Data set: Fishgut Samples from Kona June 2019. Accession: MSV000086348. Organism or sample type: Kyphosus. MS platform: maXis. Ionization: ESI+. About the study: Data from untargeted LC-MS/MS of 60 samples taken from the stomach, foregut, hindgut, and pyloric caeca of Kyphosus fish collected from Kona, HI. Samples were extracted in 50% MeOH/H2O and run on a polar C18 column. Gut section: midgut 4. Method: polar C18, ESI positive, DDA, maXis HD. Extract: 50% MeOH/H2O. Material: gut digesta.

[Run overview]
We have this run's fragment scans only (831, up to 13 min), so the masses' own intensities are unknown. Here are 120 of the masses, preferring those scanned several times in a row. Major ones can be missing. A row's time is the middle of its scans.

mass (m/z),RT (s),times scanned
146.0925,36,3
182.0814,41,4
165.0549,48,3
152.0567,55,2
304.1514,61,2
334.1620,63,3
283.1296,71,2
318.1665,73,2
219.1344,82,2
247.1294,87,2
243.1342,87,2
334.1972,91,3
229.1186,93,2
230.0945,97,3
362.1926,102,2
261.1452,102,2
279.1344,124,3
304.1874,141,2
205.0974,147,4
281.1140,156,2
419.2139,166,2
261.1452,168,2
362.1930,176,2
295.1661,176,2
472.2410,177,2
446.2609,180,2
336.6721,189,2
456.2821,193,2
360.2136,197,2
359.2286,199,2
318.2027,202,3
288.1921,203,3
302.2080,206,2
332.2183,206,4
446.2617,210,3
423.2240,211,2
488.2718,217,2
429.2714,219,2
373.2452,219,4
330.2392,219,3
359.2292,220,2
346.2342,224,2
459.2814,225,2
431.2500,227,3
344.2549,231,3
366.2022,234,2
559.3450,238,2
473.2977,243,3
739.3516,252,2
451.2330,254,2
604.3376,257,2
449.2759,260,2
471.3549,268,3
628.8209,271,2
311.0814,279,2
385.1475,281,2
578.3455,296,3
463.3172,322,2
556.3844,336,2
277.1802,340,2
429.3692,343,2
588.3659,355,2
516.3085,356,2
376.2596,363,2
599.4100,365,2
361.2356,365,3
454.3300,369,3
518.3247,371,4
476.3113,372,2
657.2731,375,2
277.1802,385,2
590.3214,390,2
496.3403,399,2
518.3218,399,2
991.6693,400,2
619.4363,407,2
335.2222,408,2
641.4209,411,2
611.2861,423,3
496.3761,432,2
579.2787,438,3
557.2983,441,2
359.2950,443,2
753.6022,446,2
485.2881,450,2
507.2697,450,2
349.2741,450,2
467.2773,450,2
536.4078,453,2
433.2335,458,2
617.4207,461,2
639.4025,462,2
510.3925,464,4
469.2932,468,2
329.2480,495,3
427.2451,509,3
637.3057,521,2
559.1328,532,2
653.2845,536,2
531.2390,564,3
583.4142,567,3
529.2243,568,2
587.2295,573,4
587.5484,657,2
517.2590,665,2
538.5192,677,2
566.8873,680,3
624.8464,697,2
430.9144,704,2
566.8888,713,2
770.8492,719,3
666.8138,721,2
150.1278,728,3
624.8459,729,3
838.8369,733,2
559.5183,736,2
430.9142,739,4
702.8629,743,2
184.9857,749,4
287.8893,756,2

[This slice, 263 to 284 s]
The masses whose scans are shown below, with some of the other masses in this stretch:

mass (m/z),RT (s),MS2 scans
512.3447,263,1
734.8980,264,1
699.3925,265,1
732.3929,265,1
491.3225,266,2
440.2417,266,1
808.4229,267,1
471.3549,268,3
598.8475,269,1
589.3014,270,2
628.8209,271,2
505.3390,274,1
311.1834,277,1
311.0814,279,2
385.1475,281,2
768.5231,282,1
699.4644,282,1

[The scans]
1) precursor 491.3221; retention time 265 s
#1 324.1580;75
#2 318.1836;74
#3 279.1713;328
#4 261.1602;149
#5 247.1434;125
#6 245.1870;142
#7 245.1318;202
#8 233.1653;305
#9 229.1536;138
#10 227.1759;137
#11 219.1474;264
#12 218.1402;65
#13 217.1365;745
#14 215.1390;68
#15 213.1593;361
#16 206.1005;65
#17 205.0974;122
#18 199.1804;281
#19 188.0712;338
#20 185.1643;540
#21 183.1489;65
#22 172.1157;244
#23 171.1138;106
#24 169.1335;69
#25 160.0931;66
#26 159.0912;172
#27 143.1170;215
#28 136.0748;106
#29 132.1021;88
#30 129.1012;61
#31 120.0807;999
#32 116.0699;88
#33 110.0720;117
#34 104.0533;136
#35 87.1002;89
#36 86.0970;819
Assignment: C26H43N4O5+; most likely C26H42N4O5 as [M+H]+. No structure assigned. Likely class: Polypeptides.
Annotated peaks: m/z 86.0970 C5H12N+; m/z 110.0720 C5H8N3+; m/z 116.0699 C5H10NO2+; m/z 132.1021 C6H14NO2+; m/z 143.1170 C7H15N2O+; m/z 159.0912 C10H11N2+; m/z 169.1335 C9H17N2O+; m/z 171.1138 C8H15N2O2+; m/z 183.1489 C10H19N2O+; m/z 185.1643 C10H21N2O+; m/z 188.0712 C11H10NO2+; m/z 199.1804 C11H23N2O+; m/z 205.0974 C11H13N2O2+; m/z 213.1593 C11H21N2O2+; m/z 215.1390 C10H19N2O3+; m/z 227.1759 C12H23N2O2+; m/z 233.1653 C14H21N2O+; m/z 245.1318 C19H17+; m/z 245.1870 C12H25N2O3+; m/z 247.1434 C14H19N2O2+; m/z 261.1602 C15H21N2O2+; m/z 279.1713 C15H23N2O3+

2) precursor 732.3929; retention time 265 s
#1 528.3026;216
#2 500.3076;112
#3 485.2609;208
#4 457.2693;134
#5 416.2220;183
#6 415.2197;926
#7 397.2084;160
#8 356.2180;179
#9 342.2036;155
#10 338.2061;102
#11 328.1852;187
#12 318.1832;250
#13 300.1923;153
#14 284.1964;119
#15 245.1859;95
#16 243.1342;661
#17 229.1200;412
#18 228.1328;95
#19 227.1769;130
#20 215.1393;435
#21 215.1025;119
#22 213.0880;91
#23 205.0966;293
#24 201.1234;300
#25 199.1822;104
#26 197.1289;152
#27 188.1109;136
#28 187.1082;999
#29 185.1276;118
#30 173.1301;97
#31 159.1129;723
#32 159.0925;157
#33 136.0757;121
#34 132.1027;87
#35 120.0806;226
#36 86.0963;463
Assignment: By mass alone: 159.1129 C7H15N2O2+, 136.0757 C8H10NO+, 86.0963 C5H12N+. Possible markers: 86.0963 (leucine or isoleucine immonium).

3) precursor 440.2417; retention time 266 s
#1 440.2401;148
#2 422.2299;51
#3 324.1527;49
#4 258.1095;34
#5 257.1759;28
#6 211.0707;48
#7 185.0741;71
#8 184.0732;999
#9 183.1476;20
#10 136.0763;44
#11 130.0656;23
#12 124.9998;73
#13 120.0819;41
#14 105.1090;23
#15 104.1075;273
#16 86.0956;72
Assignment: Lipid PC 11:0 (C19H38NO8P, [M+H]+); chains and positions are not fixed.
Annotated peaks: m/z 86.0956 C5H12N+; m/z 104.1075 C5H14NO+; m/z 124.9998 C2H6O4P+; m/z 136.0763 C8H10NO+; m/z 184.0732 C5H15NO4P+; m/z 422.2299 C19H37NO7P+; m/z 440.2401 C19H39NO8P+ precursor

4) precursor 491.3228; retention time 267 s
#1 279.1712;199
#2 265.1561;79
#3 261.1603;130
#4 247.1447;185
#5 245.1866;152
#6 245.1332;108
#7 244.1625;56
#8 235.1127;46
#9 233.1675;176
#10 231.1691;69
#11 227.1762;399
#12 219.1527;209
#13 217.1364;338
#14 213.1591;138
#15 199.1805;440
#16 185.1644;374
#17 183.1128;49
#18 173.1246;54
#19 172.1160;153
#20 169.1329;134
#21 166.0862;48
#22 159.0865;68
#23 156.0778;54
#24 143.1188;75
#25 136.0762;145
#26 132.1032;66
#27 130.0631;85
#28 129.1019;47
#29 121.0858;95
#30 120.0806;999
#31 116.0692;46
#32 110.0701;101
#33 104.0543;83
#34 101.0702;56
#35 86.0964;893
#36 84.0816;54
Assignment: C26H43N4O5+; most likely C26H42N4O5 as [M+H]+. No structure assigned. Likely class: Polypeptides.
Candidates for C26H42N4O5 [M+H]+, with the chance of each: CC(C)CC(N)C(=O)NC(CC(C)C)C(=O)NC(C(=O)NC(Cc1ccccc1)C(=O)O)C(C)C, p=0.15; CCCC(NC(=O)C(N)CC(C)C)C(=O)NC(Cc1ccccc1)C(=O)NC(CC(C)C)C(=O)O (in silico), p=0.03; other, p=0.82
Annotated peaks: m/z 84.0816 C5H10N+; m/z 86.0964 C5H12N+; m/z 101.0702 C4H9N2O+; m/z 129.1019 C6H13N2O+; m/z 136.0762 C8H10NO+; m/z 143.1188 C7H15N2O+; m/z 166.0862 C9H12NO2+; m/z 169.1329 C9H17N2O+; m/z 183.1128 C9H15N2O2+; m/z 185.1644 C10H21N2O+; m/z 199.1805 C11H23N2O+; m/z 213.1591 C11H21N2O2+; m/z 227.1762 C12H23N2O2+; m/z 235.1127 C17H15O+; m/z 245.1332 C19H17+; m/z 245.1866 C12H25N2O3+; m/z 247.1447 C14H19N2O2+; m/z 261.1603 C15H21N2O2+; m/z 279.1712 C15H23N2O3+

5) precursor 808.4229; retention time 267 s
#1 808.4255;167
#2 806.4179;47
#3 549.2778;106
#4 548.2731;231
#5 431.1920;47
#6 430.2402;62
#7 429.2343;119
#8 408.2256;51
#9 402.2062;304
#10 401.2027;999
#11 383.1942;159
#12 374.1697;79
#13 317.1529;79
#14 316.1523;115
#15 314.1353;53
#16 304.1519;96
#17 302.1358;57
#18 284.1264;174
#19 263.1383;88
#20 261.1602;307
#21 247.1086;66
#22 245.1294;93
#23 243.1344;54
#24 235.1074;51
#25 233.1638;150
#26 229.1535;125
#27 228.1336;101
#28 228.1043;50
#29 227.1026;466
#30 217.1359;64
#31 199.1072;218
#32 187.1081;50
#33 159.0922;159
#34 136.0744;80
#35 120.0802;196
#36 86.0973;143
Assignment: By mass alone: 159.0922 C10H11N2+. Possible markers: 159.0922 (tryptophan immonium).

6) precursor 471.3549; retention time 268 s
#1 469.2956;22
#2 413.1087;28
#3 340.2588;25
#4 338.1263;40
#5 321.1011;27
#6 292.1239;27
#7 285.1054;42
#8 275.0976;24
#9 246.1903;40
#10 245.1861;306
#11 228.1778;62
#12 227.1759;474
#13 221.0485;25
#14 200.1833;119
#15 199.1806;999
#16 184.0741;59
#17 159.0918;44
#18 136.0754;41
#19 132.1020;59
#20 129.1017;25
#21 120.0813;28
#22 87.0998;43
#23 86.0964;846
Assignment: C24H47N4O5+; most likely C24H46N4O5 as [M+H]+. No structure assigned.
Annotated peaks: m/z 86.0964 C5H12N+; m/z 132.1020 C6H14NO2+; m/z 136.0754 C8H10NO+; m/z 159.0918 C10H11N2+; m/z 199.1806 C11H23N2O+; m/z 227.1759 C12H23N2O2+; m/z 245.1861 C12H25N2O3+

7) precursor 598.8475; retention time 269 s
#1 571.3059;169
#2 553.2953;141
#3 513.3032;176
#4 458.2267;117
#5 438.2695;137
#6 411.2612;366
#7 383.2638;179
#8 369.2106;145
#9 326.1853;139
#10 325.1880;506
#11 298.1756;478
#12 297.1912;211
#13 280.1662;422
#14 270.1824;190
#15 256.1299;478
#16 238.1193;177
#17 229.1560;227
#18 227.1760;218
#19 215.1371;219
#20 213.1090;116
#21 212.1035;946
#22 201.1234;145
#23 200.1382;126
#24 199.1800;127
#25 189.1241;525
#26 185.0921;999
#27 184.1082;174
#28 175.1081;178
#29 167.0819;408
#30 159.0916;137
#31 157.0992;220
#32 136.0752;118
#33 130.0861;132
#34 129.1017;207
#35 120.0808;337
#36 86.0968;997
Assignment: By mass alone: 167.0819 C8H11N2O2+, 159.0916 C10H11N2+, 130.0861 C6H12NO2+, 86.0968 C5H12N+. Possible markers: 86.0968 (leucine or isoleucine immonium).

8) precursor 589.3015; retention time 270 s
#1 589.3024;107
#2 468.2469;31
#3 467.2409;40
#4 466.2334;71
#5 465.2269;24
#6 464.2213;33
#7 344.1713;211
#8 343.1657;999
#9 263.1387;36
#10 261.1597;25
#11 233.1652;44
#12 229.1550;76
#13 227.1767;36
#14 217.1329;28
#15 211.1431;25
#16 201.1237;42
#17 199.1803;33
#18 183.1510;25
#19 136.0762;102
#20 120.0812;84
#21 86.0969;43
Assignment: Ion formula probably C33H41N4O6+. Likely class: Tetrapyrroles and derivatives.
Candidates for C33H40N4O6 [M+H]+, with the chance of each: C=CC1=C(C)C(CC2=NC(=Cc3[nH]c(CC4NC(=O)C(C)=C4CC)c(C)c3CCC(=O)O)C(CCC(=O)O)=C2C)NC1=O, p=0.50; other, p=0.50
Annotated peaks: m/z 86.0969 C5H12N+; m/z 136.0762 C8H10NO+; m/z 201.1237 C9H17N2O3+; m/z 229.1550 C11H21N2O3+; m/z 233.1652 C14H21N2O+; m/z 343.1657 C19H23N2O4+; m/z 466.2334 C26H32N3O5+

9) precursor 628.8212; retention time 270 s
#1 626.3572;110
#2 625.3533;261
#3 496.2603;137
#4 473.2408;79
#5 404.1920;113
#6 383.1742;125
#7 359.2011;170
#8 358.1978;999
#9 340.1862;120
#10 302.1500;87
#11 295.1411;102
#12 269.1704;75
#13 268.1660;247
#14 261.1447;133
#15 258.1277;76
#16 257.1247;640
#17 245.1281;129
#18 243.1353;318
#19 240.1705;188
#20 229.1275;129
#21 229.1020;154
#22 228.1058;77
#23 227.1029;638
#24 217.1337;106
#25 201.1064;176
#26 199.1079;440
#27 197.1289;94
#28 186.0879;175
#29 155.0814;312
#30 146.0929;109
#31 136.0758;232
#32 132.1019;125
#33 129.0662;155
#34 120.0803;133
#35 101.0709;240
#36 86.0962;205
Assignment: By mass alone: 155.0814 C7H11N2O2+, 136.0758 C8H10NO+, 132.1019 C6H14NO2+, 129.0662 C5H9N2O2+, 101.0709 C4H9N2O+, 86.0962 C5H12N+. Possible markers: 136.0758 (tyrosine immonium), 86.0962 (leucine or isoleucine immonium).

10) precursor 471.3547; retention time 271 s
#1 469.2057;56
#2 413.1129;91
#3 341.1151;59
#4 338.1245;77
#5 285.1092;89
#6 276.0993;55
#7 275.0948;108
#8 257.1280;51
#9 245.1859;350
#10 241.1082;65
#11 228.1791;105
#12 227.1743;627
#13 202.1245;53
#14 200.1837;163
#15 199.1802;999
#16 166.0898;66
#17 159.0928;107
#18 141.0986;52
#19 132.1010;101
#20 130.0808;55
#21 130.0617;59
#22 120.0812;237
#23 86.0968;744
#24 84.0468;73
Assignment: C24H47N4O5+; most likely C24H46N4O5 as [M+H]+. No structure assigned. This scan alone may not settle the call.
Annotated peaks: m/z 86.0968 C5H12N+; m/z 130.0617 C4H8N3O2+; m/z 199.1802 C11H23N2O+; m/z 245.1859 C12H25N2O3+; m/z 257.1280 C15H17N2O2+

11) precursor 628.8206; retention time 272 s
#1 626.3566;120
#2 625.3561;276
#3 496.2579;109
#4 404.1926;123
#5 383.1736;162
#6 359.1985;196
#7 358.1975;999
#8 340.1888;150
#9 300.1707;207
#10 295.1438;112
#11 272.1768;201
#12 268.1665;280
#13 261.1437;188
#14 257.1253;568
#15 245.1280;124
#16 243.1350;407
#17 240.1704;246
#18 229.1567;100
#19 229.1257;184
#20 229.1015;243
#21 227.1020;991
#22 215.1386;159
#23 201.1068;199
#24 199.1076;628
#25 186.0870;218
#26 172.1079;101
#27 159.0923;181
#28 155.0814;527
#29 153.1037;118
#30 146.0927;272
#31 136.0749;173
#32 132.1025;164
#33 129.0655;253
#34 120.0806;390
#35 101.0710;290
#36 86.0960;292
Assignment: By mass alone: 172.1079 C7H14N3O2+, 159.0923 C10H11N2+, 155.0814 C7H11N2O2+, 146.0927 C5H12N3O2+, 132.1025 C6H14NO2+, 129.0655 C5H9N2O2+, 101.0710 C4H9N2O+, 86.0960 C5H12N+. Possible markers: 159.0923 (tryptophan immonium), 86.0960 (leucine or isoleucine immonium).

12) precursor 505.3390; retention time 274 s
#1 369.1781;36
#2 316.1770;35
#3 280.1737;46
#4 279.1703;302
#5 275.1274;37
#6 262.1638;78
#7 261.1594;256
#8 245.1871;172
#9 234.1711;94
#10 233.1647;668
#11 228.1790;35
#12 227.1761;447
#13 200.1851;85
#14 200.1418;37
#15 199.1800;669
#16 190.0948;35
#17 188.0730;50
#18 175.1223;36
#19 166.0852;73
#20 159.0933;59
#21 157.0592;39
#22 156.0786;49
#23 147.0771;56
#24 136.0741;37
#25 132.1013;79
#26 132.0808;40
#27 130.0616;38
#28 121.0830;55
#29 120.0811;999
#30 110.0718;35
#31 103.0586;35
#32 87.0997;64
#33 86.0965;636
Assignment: C27H45N4O5+; most likely C27H44N4O5 as [M+H]+. No structure assigned.
Annotated peaks: m/z 86.0965 C5H12N+; m/z 132.0808 C9H10N+; m/z 132.1013 C6H14NO2+; m/z 147.0771 C5H11N2O3+; m/z 199.1800 C11H23N2O+; m/z 227.1761 C12H23N2O2+; m/z 233.1647 C14H21N2O+; m/z 245.1871 C12H25N2O3+; m/z 261.1594 C15H21N2O2+; m/z 279.1703 C15H23N2O3+

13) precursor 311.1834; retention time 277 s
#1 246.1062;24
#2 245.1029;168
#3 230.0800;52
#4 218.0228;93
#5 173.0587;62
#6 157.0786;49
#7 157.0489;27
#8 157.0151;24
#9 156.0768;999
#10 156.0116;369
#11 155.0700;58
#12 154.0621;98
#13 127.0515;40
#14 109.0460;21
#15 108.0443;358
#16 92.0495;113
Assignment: By mass alone: 156.0768 C6H10N3O2+, 155.0700 C8H11O3+, 108.0443 C6H6NO+, 92.0495 C6H6N+.

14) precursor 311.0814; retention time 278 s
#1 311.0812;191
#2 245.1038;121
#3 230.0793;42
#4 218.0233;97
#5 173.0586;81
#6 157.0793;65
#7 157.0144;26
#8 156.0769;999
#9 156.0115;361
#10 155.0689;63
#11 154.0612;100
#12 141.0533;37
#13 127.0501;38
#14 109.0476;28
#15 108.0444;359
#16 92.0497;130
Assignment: [M+H]+ of C12H14N4O4S, probably Sulfadimethoxine, COc1cc(NS(=O)(=O)c2ccc(N)cc2)nc(OC)n1. Likely class: Benzene and substituted derivatives.
Candidates for C12H14N4O4S [M+H]+, with the chance of each: Sulfadimethoxine, COc1cc(NS(=O)(=O)c2ccc(N)cc2)nc(OC)n1, p=0.79; sulphamoprine, COc1cc(OC)nc(NS(=O)(=O)c2ccc(N)cc2)n1, p=0.09; Sulfadoxine, COc1ncnc(NS(=O)(=O)c2ccc(N)cc2)c1OC, p=0.05; other, p=0.07
Annotated peaks: m/z 92.0497 C6H6N+ (*c1ccc(N)cc1); m/z 108.0444 C6H6NO+; m/z 154.0612 C6H8N3O2+ (*Nc1cc(OC)nc(OC)n1); m/z 156.0115 C6H6NO2S+ (*S(=O)(=O)c1ccc(N)cc1); m/z 156.0769 C6H10N3O2+ (*Nc1cc(OC)nc(OC)n1); m/z 218.0233 C6H8N3O4S+ (*S(=O)(=O)Nc1cc(OC)nc(OC)n1); m/z 245.1038 C12H13N4O2+; m/z 311.0812 C12H15N4O4S+ precursor

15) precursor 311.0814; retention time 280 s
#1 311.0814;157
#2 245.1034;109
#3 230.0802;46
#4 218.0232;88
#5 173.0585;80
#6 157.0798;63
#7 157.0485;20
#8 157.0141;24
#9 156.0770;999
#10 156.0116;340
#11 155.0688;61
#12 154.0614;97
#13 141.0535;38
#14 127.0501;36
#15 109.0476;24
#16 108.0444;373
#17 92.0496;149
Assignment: [M+H]+ of C12H14N4O4S, probably Sulfadimethoxine, COc1cc(NS(=O)(=O)c2ccc(N)cc2)nc(OC)n1. Likely class: Benzene and substituted derivatives.
Candidates for C12H14N4O4S [M+H]+, with the chance of each: Sulfadimethoxine, COc1cc(NS(=O)(=O)c2ccc(N)cc2)nc(OC)n1, p=0.79; sulphamoprine, COc1cc(OC)nc(NS(=O)(=O)c2ccc(N)cc2)n1, p=0.09; Sulfadoxine, COc1ncnc(NS(=O)(=O)c2ccc(N)cc2)c1OC, p=0.05; other, p=0.07
Annotated peaks: m/z 92.0496 C6H6N+ (*c1ccc(N)cc1); m/z 108.0444 C6H6NO+; m/z 154.0614 C6H8N3O2+ (*Nc1cc(OC)nc(OC)n1); m/z 156.0116 C6H6NO2S+ (*S(=O)(=O)c1ccc(N)cc1); m/z 156.0770 C6H10N3O2+ (*Nc1cc(OC)nc(OC)n1); m/z 218.0232 C6H8N3O4S+ (*S(=O)(=O)Nc1cc(OC)nc(OC)n1); m/z 245.1034 C12H13N4O2+; m/z 311.0814 C12H15N4O4S+ precursor

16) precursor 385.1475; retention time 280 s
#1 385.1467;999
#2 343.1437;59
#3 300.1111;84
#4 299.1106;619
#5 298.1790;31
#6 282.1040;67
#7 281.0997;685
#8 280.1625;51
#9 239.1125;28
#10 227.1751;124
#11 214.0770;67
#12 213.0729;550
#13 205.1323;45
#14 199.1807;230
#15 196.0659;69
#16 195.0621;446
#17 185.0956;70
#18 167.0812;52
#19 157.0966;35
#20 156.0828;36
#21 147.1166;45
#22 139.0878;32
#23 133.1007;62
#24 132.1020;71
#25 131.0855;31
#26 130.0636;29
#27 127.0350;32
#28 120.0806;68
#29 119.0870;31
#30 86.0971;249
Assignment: By mass alone: 147.1166 C11H15+, 133.1007 C10H13+, 132.1020 C6H14NO2+.

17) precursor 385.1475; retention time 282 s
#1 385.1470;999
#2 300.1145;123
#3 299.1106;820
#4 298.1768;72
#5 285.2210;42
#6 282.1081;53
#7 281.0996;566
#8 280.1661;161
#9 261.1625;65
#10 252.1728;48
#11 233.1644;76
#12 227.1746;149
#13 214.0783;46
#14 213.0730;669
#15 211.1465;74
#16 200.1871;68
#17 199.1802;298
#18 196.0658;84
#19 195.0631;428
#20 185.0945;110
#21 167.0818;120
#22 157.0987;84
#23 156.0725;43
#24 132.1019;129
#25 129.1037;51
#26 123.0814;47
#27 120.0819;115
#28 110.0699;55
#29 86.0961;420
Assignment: By mass alone: 167.0818 C8H11N2O2+, 132.1019 C6H14NO2+, 86.0961 C5H12N+. Possible markers: 86.0961 (leucine or isoleucine immonium).

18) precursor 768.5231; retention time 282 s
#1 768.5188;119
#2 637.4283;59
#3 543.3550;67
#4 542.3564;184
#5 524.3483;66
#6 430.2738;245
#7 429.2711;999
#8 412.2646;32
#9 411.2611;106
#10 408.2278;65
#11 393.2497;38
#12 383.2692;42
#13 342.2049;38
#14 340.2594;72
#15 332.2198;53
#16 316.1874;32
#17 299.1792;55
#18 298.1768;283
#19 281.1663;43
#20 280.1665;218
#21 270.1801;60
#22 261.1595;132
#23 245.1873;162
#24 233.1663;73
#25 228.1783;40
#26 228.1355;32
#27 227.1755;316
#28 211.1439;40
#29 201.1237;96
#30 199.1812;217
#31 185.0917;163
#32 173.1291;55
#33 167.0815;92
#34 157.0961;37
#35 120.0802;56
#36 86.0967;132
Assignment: By mass alone: 173.1291 C8H17N2O2+, 167.0815 C8H11N2O2+, 86.0967 C5H12N+.

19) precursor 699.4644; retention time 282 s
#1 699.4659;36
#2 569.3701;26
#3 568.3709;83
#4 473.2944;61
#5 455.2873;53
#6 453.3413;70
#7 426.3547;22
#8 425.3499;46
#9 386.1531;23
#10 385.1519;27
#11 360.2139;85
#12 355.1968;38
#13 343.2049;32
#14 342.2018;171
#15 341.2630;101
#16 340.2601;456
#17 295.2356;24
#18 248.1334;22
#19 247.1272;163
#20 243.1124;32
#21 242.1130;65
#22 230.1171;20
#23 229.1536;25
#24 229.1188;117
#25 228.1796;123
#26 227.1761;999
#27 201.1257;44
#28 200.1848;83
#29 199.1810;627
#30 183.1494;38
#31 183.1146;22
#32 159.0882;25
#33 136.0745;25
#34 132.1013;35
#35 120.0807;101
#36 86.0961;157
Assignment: C34H63N6O9+; most likely C34H62N6O9 as [M+H]+. No structure assigned. Likely class: Carboxylic acids and derivatives.
Annotated peaks: m/z 86.0961 C5H12N+; m/z 199.1810 C11H23N2O+; m/z 227.1761 C12H23N2O2+; m/z 242.1130 C10H16N3O4+; m/z 340.2601 C18H34N3O3+; m/z 342.2018 C16H28N3O5+; m/z 360.2139 C16H30N3O6+; m/z 455.2873 C22H39N4O6+; m/z 473.2944 C17H41N6O9+; m/z 568.3709 C28H50N5O7+; m/z 699.4659 C34H63N6O9+ precursor

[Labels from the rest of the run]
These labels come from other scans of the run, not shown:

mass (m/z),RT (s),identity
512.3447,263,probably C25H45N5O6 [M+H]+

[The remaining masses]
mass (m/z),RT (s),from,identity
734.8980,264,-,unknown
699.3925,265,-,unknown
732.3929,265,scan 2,unknown
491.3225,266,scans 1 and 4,probably C26H42N4O5 [M+H]+
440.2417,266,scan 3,"PC 11:0, C19H38NO8P [M+H]+"
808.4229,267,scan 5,unknown
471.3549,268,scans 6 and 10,probably C24H46N4O5 [M+H]+
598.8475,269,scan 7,unknown
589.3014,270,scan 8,tentatively C33H41N4O6+
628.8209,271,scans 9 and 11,unknown
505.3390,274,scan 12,probably C27H44N4O5 [M+H]+
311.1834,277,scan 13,unknown
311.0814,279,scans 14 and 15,"likely Sulfadimethoxine, C12H14N4O4S [M+H]+, often an added standard"
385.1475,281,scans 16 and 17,unknown
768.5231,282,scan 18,unknown
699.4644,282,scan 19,probably C34H62N6O9 [M+H]+